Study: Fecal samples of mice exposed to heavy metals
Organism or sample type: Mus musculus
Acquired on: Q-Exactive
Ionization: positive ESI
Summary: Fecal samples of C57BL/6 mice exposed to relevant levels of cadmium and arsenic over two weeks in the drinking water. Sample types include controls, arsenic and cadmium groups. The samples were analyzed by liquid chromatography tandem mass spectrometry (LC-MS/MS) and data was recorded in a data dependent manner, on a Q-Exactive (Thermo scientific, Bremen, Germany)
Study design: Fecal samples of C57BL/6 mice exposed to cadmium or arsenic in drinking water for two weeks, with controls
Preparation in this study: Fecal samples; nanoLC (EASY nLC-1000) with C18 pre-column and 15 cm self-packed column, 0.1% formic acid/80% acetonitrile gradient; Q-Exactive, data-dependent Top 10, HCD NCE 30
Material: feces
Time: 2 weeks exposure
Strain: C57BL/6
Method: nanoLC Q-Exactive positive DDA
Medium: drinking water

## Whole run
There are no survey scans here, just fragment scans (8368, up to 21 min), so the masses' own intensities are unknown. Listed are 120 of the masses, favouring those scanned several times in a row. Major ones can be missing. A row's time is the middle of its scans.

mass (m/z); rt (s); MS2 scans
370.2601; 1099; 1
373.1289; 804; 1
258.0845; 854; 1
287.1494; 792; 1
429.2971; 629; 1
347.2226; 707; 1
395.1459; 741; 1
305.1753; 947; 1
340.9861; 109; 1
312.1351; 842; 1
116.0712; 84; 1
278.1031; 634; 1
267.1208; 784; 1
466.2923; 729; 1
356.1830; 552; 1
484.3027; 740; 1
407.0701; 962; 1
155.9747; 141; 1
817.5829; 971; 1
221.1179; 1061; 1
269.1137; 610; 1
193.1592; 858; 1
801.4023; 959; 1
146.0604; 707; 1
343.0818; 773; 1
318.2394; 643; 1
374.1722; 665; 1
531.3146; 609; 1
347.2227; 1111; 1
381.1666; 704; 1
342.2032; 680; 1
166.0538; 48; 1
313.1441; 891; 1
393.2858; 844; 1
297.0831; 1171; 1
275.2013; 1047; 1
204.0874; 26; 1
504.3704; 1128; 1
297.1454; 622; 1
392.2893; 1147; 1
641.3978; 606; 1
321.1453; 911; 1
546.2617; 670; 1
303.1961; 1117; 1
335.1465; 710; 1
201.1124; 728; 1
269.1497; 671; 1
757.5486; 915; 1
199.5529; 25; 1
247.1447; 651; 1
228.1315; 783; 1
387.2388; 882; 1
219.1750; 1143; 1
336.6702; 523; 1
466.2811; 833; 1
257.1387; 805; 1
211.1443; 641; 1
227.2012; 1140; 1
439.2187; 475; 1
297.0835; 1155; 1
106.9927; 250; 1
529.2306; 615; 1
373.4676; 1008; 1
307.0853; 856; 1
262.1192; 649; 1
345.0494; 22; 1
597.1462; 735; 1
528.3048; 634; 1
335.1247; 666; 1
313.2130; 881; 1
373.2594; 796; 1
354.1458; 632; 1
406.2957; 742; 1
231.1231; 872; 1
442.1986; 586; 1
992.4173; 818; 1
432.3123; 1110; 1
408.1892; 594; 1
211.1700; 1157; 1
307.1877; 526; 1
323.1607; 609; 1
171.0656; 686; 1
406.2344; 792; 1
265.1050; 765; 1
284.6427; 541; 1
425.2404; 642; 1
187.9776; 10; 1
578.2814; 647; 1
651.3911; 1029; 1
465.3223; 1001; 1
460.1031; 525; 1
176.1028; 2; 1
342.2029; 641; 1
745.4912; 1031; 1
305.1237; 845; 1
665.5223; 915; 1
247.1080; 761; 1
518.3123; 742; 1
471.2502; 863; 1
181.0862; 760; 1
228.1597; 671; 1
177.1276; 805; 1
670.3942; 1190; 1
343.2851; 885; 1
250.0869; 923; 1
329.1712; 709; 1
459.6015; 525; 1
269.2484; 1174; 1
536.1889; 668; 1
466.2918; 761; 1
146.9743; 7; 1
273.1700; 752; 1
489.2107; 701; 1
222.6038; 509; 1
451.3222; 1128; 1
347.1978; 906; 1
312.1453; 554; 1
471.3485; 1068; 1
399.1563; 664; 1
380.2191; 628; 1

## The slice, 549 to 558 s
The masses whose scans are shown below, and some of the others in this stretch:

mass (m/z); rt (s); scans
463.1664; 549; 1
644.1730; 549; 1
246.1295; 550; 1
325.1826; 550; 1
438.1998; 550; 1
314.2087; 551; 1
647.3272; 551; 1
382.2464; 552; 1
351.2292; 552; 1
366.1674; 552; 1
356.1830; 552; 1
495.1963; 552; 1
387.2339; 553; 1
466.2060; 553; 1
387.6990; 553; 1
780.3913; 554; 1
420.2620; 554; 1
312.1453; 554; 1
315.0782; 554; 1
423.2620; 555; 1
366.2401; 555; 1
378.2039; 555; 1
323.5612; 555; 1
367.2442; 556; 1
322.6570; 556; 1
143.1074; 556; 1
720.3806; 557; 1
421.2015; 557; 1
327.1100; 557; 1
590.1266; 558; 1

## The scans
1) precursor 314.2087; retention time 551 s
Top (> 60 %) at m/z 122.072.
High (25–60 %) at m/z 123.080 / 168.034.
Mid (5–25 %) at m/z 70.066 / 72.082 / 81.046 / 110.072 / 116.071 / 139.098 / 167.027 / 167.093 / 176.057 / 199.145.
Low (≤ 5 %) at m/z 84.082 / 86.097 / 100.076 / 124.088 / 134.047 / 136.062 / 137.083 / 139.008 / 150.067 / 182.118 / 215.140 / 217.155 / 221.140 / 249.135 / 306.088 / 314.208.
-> Small ions: 139.098 C6H11N4+, 122.072 C6H8N3+, 116.071 C5H10NO2+, 110.072 C5H8N3+, 81.046 C4H5N2+, 72.082 C4H10N+, 70.066 C4H8N+. No confident formula. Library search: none.

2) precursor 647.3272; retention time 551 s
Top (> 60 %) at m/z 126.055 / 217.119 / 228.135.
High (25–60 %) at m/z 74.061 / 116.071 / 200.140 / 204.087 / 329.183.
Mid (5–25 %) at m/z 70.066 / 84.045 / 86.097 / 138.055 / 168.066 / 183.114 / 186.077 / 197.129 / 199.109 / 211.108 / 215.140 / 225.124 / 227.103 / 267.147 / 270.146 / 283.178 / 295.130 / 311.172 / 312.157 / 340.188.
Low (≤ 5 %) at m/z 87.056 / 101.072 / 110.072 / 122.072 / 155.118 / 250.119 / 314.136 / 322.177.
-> Composition C27H47N6O12+; not identified further. Confidence 1.00. Class: Carboxylic acids and derivatives.
Fragment ions:
- 70.066 C4H8N+
- 74.061 C3H8NO+
- 84.045 C4H6NO+
- 86.097 C5H12N+
- 116.071 C5H10NO2+
- 126.055 C6H8NO2+
- 138.055 C7H8NO2+
- 168.066 C8H10NO3+
- 183.114 C9H15N2O2+
- 186.077 C8H12NO4+
- 197.129 C10H17N2O2+
- 199.109 C9H15N2O3+
- 200.140 C9H18N3O2+
- 204.087 C8H14NO5+
- 211.108 C10H15N2O3+
- 215.140 C10H19N2O3+
- 217.119 C9H17N2O4+
- 225.124 C11H17N2O3+
- 227.103 C10H15N2O4+
- 228.135 C10H18N3O3+
- 270.146 C12H20N3O4+
- 295.130 C14H19N2O5+
- 312.157 C14H22N3O5+
- 340.188 C16H26N3O5+

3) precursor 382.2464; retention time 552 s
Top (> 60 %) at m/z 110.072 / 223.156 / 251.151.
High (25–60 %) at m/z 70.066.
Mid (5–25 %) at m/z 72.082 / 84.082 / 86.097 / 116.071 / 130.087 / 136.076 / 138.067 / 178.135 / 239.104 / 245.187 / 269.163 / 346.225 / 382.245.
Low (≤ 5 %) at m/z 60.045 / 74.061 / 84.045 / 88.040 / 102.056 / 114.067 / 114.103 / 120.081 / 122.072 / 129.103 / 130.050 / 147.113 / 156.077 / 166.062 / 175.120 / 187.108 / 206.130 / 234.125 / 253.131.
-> Tentatively CCC(C)C(NC(=O)C(Cc1cnc[nH]1)NC(=O)C(N)CC(C)C)C(=O)O or a related isomer (C18H31N5O4, [M+H]+). Confidence 0.52.
Fragment ions:
- 70.066 C4H8N+
- 72.082 C4H10N+
- 84.045 C4H6NO+
- 84.082 C5H10N+
- 86.097 C5H12N+
- 110.072 C5H8N3+
- 116.071 C5H10NO2+
- 129.103 C6H13N2O+
- 130.087 C6H12NO2+
- 136.076 C8H10NO+
- 138.067 C6H8N3O+
- 156.077 C6H10N3O2+
- 178.135 C10H16N3+
- 206.130 C11H16N3O+
- 223.156 C11H19N4O+
- 239.104 C11H15N2O4+
- 245.187 C12H25N2O3+
- 251.151 C12H19N4O2+
- 269.163 C12H21N4O3+
- 346.225 C18H28N5O2+ (2 H2O lost)
- 382.245 C18H32N5O4+ (precursor)

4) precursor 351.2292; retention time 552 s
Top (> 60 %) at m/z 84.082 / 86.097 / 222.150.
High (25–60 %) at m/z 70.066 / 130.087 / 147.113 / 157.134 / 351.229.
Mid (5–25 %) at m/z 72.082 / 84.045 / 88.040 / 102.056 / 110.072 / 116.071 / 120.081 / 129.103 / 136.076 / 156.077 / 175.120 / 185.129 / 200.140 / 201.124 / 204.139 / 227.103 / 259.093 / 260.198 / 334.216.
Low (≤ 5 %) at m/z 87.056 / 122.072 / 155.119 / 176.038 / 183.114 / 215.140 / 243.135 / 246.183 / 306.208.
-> Likely formula C19H30N2O4 ([M+H]+, ion C19H31N2O4+). Confidence 0.74.
Fragment ions:
- 70.066 C4H8N+
- 72.082 C4H10N+
- 84.045 C4H6NO+
- 84.082 C5H10N+
- 86.097 C5H12N+
- 87.056 C3H7N2O+
- 88.040 C3H6NO2+
- 102.056 C4H8NO2+
- 116.071 C5H10NO2+
- 120.081 C8H10N+
- 129.103 C6H13N2O+
- 130.087 C6H12NO2+
- 136.076 C8H10NO+
- 147.113 C6H15N2O2+
- 157.134 C8H17N2O+
- 183.114 C9H15N2O2+
- 185.129 C9H17N2O2+
- 201.124 C9H17N2O3+
- 204.139 C13H18NO+
- 215.140 C10H19N2O3+
- 222.150 C13H20NO2+
- 227.103 C10H15N2O4+
- 243.135 C11H19N2O4+
- 306.208 C18H28NO3+ (CH3NO lost)
- 351.229 C19H31N2O4+ (precursor)

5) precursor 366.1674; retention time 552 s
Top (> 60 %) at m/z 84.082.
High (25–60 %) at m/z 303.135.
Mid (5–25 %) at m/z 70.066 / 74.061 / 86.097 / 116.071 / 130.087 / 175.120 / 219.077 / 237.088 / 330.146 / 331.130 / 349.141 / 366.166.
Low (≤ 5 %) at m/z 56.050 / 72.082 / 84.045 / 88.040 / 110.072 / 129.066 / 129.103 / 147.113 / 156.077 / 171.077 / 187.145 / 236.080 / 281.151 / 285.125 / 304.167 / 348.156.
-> Likely formula C17H23N3O6 ([M+H]+, ion C17H24N3O6+). Confidence 0.83.
Fragment ions:
- 70.066 C4H8N+
- 72.082 C4H10N+
- 74.061 C3H8NO+
- 84.082 C5H10N+
- 86.097 C5H12N+
- 116.071 C5H10NO2+
- 130.087 C6H12NO2+
- 219.077 C11H11N2O3+
- 237.088 C11H13N2O4+
- 303.135 C16H19N2O4+ (CH5NO2 lost)
- 330.146 C17H20N3O4+ (2 H2O lost)
- 331.130 C17H19N2O5+ (H2O + NH3 lost)
- 349.141 C17H21N2O6+ (NH3 lost)
- 366.166 C17H24N3O6+ (precursor)

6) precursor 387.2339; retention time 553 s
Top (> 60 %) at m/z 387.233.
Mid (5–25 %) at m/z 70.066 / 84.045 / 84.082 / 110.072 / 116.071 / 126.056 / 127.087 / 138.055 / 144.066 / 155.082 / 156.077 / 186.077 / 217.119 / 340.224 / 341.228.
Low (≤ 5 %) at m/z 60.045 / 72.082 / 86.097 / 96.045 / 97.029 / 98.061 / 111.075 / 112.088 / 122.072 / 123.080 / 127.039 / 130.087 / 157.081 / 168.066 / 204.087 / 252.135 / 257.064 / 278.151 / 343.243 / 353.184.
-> Small ions: 156.077 C6H10N3O2+, 144.066 C6H10NO3+, 130.087 C6H12NO2+, 126.056 C6H8NO2+, 122.072 C6H8N3+, 116.071 C5H10NO2+, 112.088 C5H10N3+, 110.072 C5H8N3+, 98.061 C5H8NO+, 97.029 C5H5O2+, 96.045 C5H6NO+, 86.097 C5H12N+, 84.082 C5H10N+, 84.045 C4H6NO+, 72.082 C4H10N+, 70.066 C4H8N+, 60.045 C2H6NO+. Often a marker: 110.072 (histidine immonium), 86.097 (leucine or isoleucine immonium), 84.082 (lysine or pipecolate immonium); isomers are possible. No confident formula. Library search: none.

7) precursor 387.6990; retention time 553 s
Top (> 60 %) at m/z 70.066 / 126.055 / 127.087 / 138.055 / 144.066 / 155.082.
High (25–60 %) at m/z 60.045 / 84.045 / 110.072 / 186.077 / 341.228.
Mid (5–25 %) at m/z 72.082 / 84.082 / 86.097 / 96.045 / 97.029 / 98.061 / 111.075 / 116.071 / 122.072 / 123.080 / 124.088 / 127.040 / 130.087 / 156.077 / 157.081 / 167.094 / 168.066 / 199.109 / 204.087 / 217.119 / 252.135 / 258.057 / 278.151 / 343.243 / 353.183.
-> Small ions: 144.066 C6H10NO3+, 130.087 C6H12NO2+, 127.040 C6H7O3+, 126.055 C6H8NO2+, 124.088 C6H10N3+, 122.072 C6H8N3+, 116.071 C5H10NO2+, 110.072 C5H8N3+, 98.061 C5H8NO+, 97.029 C5H5O2+, 96.045 C5H6NO+, 86.097 C5H12N+, 84.082 C5H10N+, 84.045 C4H6NO+, 72.082 C4H10N+, 70.066 C4H8N+, 60.045 C2H6NO+. Often a marker: 110.072 (histidine immonium), 86.097 (leucine or isoleucine immonium), 84.082 (lysine or pipecolate immonium); isomers are possible. No confident formula. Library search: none.

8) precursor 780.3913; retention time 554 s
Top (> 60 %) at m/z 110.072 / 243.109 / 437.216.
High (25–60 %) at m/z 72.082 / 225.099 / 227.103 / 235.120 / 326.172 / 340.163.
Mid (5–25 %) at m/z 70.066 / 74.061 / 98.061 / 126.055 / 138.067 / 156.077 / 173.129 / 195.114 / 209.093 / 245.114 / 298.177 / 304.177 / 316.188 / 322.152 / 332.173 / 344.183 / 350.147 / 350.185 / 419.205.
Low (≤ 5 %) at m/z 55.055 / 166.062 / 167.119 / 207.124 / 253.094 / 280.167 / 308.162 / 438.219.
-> Ion formula probably C34H54N9O12+. Confidence 0.69.
Candidates for C34H53N9O12 [M+H]+, with the chance of each:
- CC(=O)NC(C(=O)NC(C(=O)NC(C(=O)N1CCCC1C(=O)N1CCCC1C(=O)NC(Cc1cnc[nH]1)C(=O)NC(CO)C(=O)O)C(C)C)C(C)O)C(C)O (in silico) 16%
- other 84%
Fragment ions:
- 70.066 C4H8N+
- 72.082 C4H10N+
- 74.061 C3H8NO+
- 98.061 C5H8NO+
- 110.072 C5H8N3+
- 126.055 C6H8NO2+
- 138.067 C6H8N3O+
- 156.077 C6H10N3O2+
- 167.119 C9H15N2O+
- 173.129 C8H17N2O2+
- 195.114 C10H15N2O2+
- 209.093 C10H13N2O3+
- 227.103 C10H15N2O4+
- 280.167 C14H22N3O3+
- 298.177 C14H24N3O4+
- 316.188 C14H26N3O5+
- 326.172 C15H24N3O5+
- 344.183 C15H26N3O6+

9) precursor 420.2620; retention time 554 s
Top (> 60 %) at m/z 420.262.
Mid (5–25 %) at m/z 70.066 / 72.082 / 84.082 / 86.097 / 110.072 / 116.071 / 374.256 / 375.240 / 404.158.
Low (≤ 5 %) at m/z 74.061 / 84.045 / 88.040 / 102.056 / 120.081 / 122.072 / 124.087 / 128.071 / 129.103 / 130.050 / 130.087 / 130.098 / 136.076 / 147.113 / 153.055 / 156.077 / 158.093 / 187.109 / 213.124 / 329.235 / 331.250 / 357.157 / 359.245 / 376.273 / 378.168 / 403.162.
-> Mass differences fit CO2 to 376.273. Small ions: 158.093 C6H12N3O2+, 156.077 C6H10N3O2+, 147.113 C6H15N2O2+, 130.098 C5H12N3O+, 130.087 C6H12NO2+, 130.050 C5H8NO3+, 128.071 C6H10NO2+, 124.087 C6H10N3+, 122.072 C6H8N3+, 120.081 C8H10N+, 116.071 C5H10NO2+, 110.072 C5H8N3+, 102.056 C4H8NO2+, 88.040 C3H6NO2+, 86.097 C5H12N+, 84.082 C5H10N+, 84.045 C4H6NO+, 74.061 C3H8NO+, 72.082 C4H10N+, 70.066 C4H8N+. Often a marker: 110.072 (histidine immonium), 86.097 (leucine or isoleucine immonium), 84.082 (lysine or pipecolate immonium); isomers are possible. Ranked ion formulas (unconfirmed): C21H34N5O4+, score 0.43; C20H38NO8+, score 0.23. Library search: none.

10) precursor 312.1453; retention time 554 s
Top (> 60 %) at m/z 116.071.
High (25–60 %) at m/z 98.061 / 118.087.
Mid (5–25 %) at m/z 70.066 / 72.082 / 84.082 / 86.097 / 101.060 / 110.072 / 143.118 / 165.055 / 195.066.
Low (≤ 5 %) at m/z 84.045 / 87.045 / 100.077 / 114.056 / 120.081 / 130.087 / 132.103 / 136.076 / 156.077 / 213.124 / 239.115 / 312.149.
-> Ranked ion formulas (unconfirmed): C15H22NO6+, score 0.77. Assuming C15H22NO6+: assigned product ions: 195.066 C10H11O4+, 165.055 C9H9O3+, 132.103 C6H14NO2+, 118.087 C5H12NO2+, 116.071 C5H10NO2+, 101.060 C5H9O2+, 98.061 C5H8NO+, 87.045 C4H7O2+, 86.097 C5H12N+, 84.082 C5H10N+, 72.082 C4H10N+, 70.066 C4H8N+. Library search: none.

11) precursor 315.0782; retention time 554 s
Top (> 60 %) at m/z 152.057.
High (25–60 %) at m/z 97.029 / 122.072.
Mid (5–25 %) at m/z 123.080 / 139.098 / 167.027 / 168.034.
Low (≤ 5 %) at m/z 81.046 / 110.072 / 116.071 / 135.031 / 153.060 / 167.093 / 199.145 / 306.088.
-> Small ions: 122.072 C6H8N3+, 97.029 C5H5O2+. No confident formula. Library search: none.

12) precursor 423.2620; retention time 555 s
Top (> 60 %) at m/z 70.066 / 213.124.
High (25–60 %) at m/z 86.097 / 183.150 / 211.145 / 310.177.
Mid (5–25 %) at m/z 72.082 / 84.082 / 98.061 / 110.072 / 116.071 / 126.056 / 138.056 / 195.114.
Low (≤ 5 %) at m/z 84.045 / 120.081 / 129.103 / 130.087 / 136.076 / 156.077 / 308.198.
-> Likely formula C21H34N4O5 ([M+H]+, ion C21H35N4O5+). Confidence 0.99.
Candidates for C21H34N4O5 [M+H]+, with the chance of each:
- CC(C)CC(N)C(=O)N1CCCC1C(=O)N1CCCC1C(=O)N1CCCC1C(=O)O (in silico) 12%
- CCC(C)C(N)C(=O)N1CCCC1C(=O)N1CCCC1C(=O)N1CCCC1C(=O)O (in silico) 9%
- other 79%
Fragment ions:
- 70.066 C4H8N+
- 72.082 C4H10N+
- 84.082 C5H10N+
- 86.097 C5H12N+
- 98.061 C5H8NO+
- 110.072 C5H8N3+
- 116.071 C5H10NO2+
- 126.056 C6H8NO2+
- 138.056 C7H8NO2+
- 183.150 C10H19N2O+
- 195.114 C10H15N2O2+
- 211.145 C11H19N2O2+
- 213.124 C10H17N2O3+
- 310.177 C15H24N3O4+

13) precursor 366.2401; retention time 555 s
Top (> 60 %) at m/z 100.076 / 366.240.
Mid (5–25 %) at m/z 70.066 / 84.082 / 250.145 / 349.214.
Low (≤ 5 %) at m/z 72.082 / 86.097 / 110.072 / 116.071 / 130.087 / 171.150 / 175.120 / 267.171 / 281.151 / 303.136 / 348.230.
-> Likely formula C19H31N3O4 ([M+H]+, ion C19H32N3O4+). Confidence 0.83.
Candidates for C19H31N3O4 [M+H]+, with the chance of each:
- COc1cc(CCC(=O)NCCCCNCCCNC(C)=O)ccc1O (in silico) 21%
- other 79%
Fragment ions:
- 70.066 C4H8N+
- 72.082 C4H10N+
- 84.082 C5H10N+
- 86.097 C5H12N+
- 100.076 C5H10NO+
- 116.071 C5H10NO2+
- 250.145 C14H20NO3+
- 267.171 C14H23N2O3+ (C5H9NO lost)
- 349.214 C19H29N2O4+ (NH3 lost)
- 366.240 C19H32N3O4+ (precursor)

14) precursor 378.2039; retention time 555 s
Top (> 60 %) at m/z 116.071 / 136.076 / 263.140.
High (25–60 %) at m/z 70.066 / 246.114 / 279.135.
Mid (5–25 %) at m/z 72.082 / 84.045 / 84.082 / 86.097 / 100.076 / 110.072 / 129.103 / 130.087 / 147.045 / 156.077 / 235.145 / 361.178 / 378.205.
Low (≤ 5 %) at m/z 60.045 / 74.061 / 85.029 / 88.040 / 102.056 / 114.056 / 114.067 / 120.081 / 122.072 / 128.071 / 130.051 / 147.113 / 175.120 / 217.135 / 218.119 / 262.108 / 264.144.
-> Tentatively Val-Tyr-Pro, CC(C)C(N)C(=O)NC(Cc1ccc(O)cc1)C(=O)N1CCCC1C(=O)O or a related isomer (C19H27N3O5, [M+H]+). Confidence 0.51.
Candidates for C19H27N3O5 [M+H]+, with the chance of each:
- Val-Tyr-Pro, CC(C)C(N)C(=O)NC(Cc1ccc(O)cc1)C(=O)N1CCCC1C(=O)O 8%
- Tyr-Val-Pro, CC(C)C(NC(=O)C(N)Cc1ccc(O)cc1)C(=O)N1CCCC1C(=O)O 7%
- other 85%
Fragment ions:
- 70.066 C4H8N+
- 72.082 C4H10N+
- 84.045 C4H6NO+
- 84.082 C5H10N+
- 86.097 C5H12N+
- 100.076 C5H10NO+
- 110.072 C5H8N3+
- 116.071 C5H10NO2+
- 120.081 C8H10N+
- 129.103 C6H13N2O+
- 130.087 C6H12NO2+
- 136.076 C8H10NO+
- 147.045 C9H7O2+
- 147.113 C6H15N2O2+
- 156.077 C6H10N3O2+
- 218.119 C13H16NO2+
- 235.145 C13H19N2O2+
- 246.114 C14H16NO3+
- 262.108 C14H16NO4+
- 263.140 C14H19N2O3+
- 279.135 C14H19N2O4+ (C5H9NO lost)
- 361.178 C19H25N2O5+ (NH3 lost)
- 378.205 C19H28N3O5+ (precursor)

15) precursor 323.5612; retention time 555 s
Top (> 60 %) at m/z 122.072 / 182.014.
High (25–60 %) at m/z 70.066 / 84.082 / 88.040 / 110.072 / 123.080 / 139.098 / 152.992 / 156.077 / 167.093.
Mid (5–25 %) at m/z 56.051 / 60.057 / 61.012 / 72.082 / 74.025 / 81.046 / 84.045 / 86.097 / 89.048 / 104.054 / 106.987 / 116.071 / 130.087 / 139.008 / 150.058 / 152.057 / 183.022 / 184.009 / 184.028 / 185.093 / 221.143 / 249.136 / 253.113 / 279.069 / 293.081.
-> Small ions: 122.072 C6H8N3+, 116.071 C5H10NO2+, 110.072 C5H8N3+, 88.040 C3H6NO2+, 86.097 C5H12N+, 84.082 C5H10N+, 84.045 C4H6NO+, 81.046 C4H5N2+, 74.025 C2H4NO2+, 72.082 C4H10N+, 70.066 C4H8N+, 56.051 C3H6N+. Often a marker: 110.072 (histidine immonium), 86.097 (leucine or isoleucine immonium), 84.082 (lysine or pipecolate immonium); isomers are possible. No confident formula. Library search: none.

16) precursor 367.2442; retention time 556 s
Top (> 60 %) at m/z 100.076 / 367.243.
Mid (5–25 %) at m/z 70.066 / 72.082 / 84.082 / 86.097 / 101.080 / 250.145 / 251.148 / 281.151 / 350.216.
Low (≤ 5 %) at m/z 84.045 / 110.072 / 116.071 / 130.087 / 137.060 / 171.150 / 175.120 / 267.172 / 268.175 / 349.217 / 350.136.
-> Ion formula probably C19H32N3O4+. What was isolated is the M+1 isotope of that ion. Confidence 0.65.

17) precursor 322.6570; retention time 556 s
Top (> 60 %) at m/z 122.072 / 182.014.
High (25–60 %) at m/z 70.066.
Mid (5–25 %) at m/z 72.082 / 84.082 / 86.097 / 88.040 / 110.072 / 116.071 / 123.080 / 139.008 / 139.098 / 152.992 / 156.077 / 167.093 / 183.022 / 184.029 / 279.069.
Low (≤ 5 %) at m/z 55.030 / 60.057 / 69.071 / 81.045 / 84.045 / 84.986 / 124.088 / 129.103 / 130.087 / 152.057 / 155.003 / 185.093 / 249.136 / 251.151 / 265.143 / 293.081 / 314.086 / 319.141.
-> Small ions: 122.072 C6H8N3+, 116.071 C5H10NO2+, 110.072 C5H8N3+, 88.040 C3H6NO2+, 86.097 C5H12N+, 84.082 C5H10N+, 72.082 C4H10N+, 70.066 C4H8N+. Often a marker: 70.066 (proline immonium); isomers are possible. No confident formula. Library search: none.

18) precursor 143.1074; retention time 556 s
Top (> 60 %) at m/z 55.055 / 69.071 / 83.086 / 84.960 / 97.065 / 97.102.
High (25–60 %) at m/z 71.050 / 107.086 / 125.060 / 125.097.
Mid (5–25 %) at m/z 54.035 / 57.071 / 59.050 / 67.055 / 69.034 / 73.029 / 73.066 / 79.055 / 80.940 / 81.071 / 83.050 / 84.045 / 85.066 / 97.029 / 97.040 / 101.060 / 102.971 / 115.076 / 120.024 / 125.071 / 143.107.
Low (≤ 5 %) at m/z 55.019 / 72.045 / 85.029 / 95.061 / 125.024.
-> Likely formula C8H14O2 ([M+H]+, ion C8H15O2+). Confidence 0.84.
Fragment ions:
- 55.019 C3H3O+ (C5H12O lost)
- 55.055 C4H7+ (C4H8O2 lost)
- 57.071 C4H9+ (C4H6O2 lost)
- 59.050 C3H7O+ (C5H8O lost)
- 67.055 C5H7+ (C3H8O2 lost)
- 69.034 C4H5O+ (C4H10O lost)
- 69.071 C5H9+ (C3H6O2 lost)
- 71.050 C4H7O+ (C4H8O lost)
- 73.029 C3H5O2+ (C5H10 lost)
- 73.066 C4H9O+ (C4H6O lost)
- 79.055 C6H7+
- 81.071 C6H9+ (C2H6O2 lost)
- 83.050 C5H7O+ (C3H8O lost)
- 83.086 C6H11+ (C2H4O2 lost)
- 85.029 C4H5O2+ (C4H10 lost)
- 85.066 C5H9O+ (C3H6O lost)
- 97.065 C6H9O+ (C2H6O lost)
- 97.102 C7H13+ (CH2O2 lost)
- 101.060 C5H9O2+ (C3H6 lost)
- 107.086 C8H11+ (2 H2O lost)
- 115.076 C6H11O2+ (C2H4 lost)
- 125.097 C8H13O+ (H2O lost)
- 143.107 C8H15O2+ (precursor)

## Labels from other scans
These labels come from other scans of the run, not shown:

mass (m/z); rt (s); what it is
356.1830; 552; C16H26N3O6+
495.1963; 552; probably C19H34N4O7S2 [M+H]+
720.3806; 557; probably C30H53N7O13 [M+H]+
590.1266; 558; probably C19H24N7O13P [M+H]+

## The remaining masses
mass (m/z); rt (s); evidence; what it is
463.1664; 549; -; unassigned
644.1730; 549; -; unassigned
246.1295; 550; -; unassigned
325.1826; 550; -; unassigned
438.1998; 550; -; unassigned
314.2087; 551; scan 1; unassigned
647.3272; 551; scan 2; C27H47N6O12+
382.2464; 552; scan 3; tentatively CCC(C)C(NC(=O)C(Cc1cnc[nH]1)NC(=O)C(N)CC(C)C)C(=O)O or an isomer, C18H31N5O4 [M+H]+
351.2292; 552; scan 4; probably C19H30N2O4 [M+H]+
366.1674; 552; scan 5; probably C17H23N3O6 [M+H]+
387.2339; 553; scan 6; unassigned
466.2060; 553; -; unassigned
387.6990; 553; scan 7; unassigned
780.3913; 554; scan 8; tentatively C34H54N9O12+
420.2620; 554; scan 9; unassigned
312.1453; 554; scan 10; unassigned
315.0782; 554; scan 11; unassigned
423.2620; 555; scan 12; probably C21H34N4O5 [M+H]+
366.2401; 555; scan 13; probably C19H31N3O4 [M+H]+
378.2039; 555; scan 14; tentatively Val-Tyr-Pro or an isomer, C19H27N3O5 [M+H]+
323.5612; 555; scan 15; unassigned
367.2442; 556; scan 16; perhaps an isotope peak of C19H32N3O4+
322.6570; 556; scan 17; unassigned
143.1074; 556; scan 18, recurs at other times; probably C8H14O2 [M+H]+ (perhaps background, or a peak's tail)
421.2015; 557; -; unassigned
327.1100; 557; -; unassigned